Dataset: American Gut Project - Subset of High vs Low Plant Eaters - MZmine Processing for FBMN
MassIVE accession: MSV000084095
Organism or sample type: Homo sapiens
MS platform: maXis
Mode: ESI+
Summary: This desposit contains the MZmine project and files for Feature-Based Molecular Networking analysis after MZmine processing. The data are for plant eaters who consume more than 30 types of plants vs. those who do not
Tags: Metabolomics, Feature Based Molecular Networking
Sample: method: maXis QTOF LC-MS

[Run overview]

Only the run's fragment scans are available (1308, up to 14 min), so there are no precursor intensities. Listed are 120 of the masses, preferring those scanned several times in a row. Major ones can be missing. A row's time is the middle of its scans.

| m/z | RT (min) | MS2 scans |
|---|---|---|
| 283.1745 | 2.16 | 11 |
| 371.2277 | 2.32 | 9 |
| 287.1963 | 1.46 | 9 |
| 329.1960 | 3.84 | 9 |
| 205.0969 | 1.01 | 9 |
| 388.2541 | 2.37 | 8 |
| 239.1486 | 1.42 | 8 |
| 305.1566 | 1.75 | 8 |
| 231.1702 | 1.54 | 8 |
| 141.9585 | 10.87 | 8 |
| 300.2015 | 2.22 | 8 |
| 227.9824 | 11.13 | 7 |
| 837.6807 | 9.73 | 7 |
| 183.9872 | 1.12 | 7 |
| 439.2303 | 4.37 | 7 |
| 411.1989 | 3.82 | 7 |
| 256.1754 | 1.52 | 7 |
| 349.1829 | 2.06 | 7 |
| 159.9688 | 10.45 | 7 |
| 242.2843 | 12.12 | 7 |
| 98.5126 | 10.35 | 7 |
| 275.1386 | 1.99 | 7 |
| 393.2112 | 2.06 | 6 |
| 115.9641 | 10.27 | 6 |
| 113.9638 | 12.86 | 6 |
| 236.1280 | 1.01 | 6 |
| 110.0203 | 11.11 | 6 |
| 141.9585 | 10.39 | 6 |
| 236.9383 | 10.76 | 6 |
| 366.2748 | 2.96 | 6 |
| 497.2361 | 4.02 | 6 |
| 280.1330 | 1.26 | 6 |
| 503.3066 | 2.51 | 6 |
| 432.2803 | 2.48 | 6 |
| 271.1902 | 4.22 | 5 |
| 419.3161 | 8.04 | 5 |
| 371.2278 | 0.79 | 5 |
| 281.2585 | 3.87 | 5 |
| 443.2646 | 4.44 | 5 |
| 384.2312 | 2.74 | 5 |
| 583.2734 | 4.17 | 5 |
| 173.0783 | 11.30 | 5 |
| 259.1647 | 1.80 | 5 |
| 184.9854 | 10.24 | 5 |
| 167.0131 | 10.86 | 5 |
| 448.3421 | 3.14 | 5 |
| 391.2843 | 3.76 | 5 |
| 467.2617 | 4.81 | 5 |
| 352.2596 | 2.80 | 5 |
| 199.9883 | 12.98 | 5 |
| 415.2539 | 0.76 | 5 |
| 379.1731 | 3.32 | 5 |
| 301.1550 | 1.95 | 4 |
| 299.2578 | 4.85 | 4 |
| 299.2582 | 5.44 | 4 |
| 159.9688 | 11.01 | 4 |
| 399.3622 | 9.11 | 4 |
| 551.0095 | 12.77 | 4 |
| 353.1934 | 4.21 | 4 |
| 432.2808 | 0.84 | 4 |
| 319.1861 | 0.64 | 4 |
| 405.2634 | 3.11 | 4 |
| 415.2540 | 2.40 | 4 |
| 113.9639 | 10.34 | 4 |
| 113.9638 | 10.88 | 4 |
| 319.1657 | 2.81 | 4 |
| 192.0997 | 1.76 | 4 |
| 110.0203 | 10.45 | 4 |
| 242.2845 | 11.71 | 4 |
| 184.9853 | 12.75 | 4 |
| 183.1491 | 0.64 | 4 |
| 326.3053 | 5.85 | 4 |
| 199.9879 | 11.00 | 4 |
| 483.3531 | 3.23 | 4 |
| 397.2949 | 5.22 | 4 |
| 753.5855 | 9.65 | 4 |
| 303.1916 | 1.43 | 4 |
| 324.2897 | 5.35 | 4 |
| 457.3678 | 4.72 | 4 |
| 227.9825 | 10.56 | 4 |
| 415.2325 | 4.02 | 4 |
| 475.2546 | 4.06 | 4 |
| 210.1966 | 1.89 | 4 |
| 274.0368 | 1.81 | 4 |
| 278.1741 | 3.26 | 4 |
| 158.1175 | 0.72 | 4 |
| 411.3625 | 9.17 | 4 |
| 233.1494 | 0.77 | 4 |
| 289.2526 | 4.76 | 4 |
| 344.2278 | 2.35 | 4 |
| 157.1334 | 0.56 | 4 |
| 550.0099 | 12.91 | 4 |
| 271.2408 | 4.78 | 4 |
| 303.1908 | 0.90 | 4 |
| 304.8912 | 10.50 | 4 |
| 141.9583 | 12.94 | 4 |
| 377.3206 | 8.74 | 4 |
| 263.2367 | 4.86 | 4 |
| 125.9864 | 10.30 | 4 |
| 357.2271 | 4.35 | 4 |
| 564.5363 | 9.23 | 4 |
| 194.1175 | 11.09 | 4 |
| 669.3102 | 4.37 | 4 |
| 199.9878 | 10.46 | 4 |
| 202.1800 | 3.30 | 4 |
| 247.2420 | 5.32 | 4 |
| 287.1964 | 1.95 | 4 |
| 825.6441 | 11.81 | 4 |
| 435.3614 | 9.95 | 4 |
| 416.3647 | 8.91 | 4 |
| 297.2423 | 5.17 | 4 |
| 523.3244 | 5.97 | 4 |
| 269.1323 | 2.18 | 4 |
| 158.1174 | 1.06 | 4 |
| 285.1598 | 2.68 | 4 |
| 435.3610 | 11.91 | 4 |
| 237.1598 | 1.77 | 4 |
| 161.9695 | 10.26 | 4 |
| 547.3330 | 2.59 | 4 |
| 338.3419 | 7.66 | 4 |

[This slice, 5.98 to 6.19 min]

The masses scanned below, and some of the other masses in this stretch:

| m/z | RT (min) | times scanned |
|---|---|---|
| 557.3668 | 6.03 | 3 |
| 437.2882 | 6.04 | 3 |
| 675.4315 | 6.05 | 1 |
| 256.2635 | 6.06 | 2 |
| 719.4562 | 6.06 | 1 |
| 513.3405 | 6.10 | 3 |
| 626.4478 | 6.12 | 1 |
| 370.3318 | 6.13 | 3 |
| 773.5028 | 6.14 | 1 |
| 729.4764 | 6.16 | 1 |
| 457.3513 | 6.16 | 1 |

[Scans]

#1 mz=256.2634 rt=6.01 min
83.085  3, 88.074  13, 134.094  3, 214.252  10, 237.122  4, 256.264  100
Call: Best ion formula, uncertain: C16H34NO+.

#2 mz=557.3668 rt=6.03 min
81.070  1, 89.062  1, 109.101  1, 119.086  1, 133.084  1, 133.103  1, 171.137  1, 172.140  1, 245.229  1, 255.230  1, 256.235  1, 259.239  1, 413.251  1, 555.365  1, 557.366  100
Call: [M+Na]+ of C28H54O9; a weak lead is CCCCCCCCCCCCCCCC(=O)OCCOCCOCCOCCOCCOCC(=O)O or something close to it. Likely class: Carboxylic acids and derivatives. This scan alone may not settle the call.
Assigned peaks:
81.070 C6H9+
109.101 C8H13+
119.086 C9H11+
171.137 C10H19O2+
413.251 C20H38NaO7+
557.366 precursor

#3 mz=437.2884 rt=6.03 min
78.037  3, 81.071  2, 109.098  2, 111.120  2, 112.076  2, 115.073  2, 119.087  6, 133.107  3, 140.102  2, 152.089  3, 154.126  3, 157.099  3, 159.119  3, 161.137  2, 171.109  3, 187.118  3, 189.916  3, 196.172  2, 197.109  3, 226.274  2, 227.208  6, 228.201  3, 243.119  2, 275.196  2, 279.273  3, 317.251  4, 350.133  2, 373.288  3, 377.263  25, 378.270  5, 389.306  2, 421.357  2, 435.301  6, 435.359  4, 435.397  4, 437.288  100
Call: Best ion formula, uncertain: C23H42NaO6+. This scan alone may not settle the call.

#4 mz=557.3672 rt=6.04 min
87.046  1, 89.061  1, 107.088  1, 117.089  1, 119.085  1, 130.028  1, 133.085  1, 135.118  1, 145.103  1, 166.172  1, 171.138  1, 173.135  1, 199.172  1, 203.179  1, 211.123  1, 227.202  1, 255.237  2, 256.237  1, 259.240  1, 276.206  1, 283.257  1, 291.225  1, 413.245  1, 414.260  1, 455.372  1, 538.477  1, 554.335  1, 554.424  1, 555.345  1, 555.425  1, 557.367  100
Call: Composition C28H54NaO9+; not identified further. This scan alone may not settle the call.

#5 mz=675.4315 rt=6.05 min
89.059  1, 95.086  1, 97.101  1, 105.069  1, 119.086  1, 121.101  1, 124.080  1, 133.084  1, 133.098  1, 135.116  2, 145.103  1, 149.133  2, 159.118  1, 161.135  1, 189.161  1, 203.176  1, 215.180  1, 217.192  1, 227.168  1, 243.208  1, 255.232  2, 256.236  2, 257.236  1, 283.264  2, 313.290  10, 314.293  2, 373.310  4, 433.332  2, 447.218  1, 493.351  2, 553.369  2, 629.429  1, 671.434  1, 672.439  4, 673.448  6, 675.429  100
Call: Small ions: 149.133 C11H17+, 133.098 C5H13N2O2+, 121.101 C9H13+, 119.086 C9H11+, 105.069 C8H9+, 97.101 C7H13+, 95.086 C7H11+, 89.059 C4H9O2+.

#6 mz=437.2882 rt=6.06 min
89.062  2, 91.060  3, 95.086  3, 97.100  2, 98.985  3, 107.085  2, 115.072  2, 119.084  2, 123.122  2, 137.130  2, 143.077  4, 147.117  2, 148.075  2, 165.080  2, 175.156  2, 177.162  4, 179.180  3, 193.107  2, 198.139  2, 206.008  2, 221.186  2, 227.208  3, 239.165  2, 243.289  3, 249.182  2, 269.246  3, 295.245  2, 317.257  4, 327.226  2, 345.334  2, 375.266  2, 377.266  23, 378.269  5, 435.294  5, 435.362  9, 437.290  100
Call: Best ion formula, uncertain: C23H42NaO6+.

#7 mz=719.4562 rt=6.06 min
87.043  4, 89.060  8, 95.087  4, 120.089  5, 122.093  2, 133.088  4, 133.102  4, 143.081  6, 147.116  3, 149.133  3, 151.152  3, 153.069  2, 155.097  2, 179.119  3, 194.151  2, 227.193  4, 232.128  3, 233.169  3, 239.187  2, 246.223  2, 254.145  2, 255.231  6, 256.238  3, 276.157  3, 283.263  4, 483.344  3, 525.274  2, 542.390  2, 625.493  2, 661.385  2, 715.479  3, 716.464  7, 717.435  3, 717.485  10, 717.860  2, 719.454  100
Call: Small ions: 149.133 C11H17+, 147.116 C11H15+, 143.081 C6H11N2O2+, 89.060 C4H9O2+. Often a marker: 89.060 (polyethylene glycol unit); isomers are possible.

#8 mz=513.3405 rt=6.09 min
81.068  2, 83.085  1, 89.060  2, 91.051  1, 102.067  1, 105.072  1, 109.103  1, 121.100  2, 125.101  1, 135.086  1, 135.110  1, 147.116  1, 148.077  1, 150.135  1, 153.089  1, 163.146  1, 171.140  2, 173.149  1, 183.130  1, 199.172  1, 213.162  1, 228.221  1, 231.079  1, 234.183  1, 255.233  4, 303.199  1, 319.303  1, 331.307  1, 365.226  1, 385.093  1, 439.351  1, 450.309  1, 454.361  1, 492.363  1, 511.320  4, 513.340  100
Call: Small ions: 89.060 C4H9O2+, 83.085 C6H11+. Often a marker: 89.060 (polyethylene glycol unit); isomers are possible.

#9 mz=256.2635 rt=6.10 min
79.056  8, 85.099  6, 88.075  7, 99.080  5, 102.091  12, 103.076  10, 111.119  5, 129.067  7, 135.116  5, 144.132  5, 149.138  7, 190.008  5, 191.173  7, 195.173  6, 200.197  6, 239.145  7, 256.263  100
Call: Likely formula C16H33NO ([M+H]+, ion C16H34NO+).

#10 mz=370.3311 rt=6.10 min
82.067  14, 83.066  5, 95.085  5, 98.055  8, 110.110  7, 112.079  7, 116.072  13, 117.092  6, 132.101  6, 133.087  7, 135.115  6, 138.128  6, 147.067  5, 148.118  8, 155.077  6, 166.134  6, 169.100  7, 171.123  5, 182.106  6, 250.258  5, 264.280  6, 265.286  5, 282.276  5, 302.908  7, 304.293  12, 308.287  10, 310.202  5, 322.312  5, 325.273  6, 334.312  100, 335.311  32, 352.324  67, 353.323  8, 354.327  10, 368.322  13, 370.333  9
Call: Composition C22H44NO3+; not identified further.

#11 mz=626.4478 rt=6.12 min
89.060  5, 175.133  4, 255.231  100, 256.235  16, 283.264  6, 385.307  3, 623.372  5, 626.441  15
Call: Best ion formula, uncertain: C31H64NO11+.
Assigned peaks:
89.060 C4H9O2+
255.231 C16H31O2+
283.264 C18H35O2+
626.441 precursor
Chance of each structure for C31H60O11 [M+NH4]+:
CCCCCCCCCCCCCC(=O)OCCOCCOCCOCCOCCOCCOCCOCCC(=O)O (in silico): 9%
CCCCCCCCCCCCCC(=O)OCCOCCOCCOCCOCCOCCOCCOCC(=O)OC (in silico): 3%
not listed: 88%

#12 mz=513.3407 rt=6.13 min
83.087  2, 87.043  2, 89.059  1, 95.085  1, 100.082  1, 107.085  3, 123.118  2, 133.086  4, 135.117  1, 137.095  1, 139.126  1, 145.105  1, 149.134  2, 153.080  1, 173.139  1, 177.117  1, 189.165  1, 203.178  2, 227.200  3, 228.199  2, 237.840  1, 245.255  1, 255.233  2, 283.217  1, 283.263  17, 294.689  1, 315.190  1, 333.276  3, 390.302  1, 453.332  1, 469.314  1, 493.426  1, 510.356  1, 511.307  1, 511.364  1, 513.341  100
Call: Losses from the precursor: C6H12O6 to 333.276. Small ions: 173.139 C7H17N4O+, 135.117 C10H15+, 133.086 C6H13O3+. Often a marker: 133.086 (polyethylene glycol unit); isomers are possible.

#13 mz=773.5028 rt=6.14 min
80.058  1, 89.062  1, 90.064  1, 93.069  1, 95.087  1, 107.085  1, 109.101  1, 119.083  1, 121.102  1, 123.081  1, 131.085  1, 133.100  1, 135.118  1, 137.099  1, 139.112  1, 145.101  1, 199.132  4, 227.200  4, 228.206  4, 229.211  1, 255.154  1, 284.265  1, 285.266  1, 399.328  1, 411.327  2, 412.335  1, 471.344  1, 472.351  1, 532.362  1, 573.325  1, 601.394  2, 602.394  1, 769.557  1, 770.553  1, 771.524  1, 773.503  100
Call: Small ions: 145.101 C11H13+, 139.112 C9H15O+, 131.085 C10H11+, 121.102 C9H13+, 109.101 C8H13+, 107.085 C8H11+.

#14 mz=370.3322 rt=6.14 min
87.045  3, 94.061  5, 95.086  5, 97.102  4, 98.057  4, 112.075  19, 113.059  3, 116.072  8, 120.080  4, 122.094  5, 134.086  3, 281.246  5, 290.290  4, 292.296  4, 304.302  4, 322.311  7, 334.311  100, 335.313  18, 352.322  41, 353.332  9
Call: Composition C22H44NO3+; not identified further. This scan alone may not settle the call.
Assigned peaks:
95.086 C7H11+
112.075 C6H10NO+
116.072 C5H10NO2+
322.311 C21H40NO+ (CH4O2 lost)
334.311 C22H40NO+ (2 H2O lost)
352.322 C22H42NO2+ (H2O lost)

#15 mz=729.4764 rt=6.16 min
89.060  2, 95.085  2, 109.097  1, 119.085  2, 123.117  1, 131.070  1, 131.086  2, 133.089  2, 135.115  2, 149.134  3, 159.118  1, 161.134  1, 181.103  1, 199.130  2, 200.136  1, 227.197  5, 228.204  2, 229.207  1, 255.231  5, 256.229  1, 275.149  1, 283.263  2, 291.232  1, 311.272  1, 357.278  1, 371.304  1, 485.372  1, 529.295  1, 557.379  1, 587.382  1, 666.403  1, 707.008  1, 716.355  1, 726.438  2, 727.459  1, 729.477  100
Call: Small ions: 131.086 C10H11+, 123.117 C9H15+, 89.060 C4H9O2+. Often a marker: 89.060 (polyethylene glycol unit); isomers are possible.

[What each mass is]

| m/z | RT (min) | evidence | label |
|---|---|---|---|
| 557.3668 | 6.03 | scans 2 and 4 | tentatively CCCCCCCCCCCCCCCC(=O)OCCOCCOCCOCCOCCOCC(=O)O or an isomer, C28H54O9 [M+Na]+, usually a lab contaminant |
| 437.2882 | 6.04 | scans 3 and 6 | tentatively C23H42NaO6+ |
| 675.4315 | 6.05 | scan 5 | unlabelled |
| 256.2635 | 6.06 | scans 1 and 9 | probably C16H33NO [M+H]+ |
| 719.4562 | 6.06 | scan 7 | unlabelled |
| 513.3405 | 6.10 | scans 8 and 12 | unlabelled |
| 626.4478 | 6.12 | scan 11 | tentatively C31H64NO11+ |
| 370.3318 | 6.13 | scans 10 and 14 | probably C22H44NO3+ |
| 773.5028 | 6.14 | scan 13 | unlabelled |
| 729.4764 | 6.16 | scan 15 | unlabelled |
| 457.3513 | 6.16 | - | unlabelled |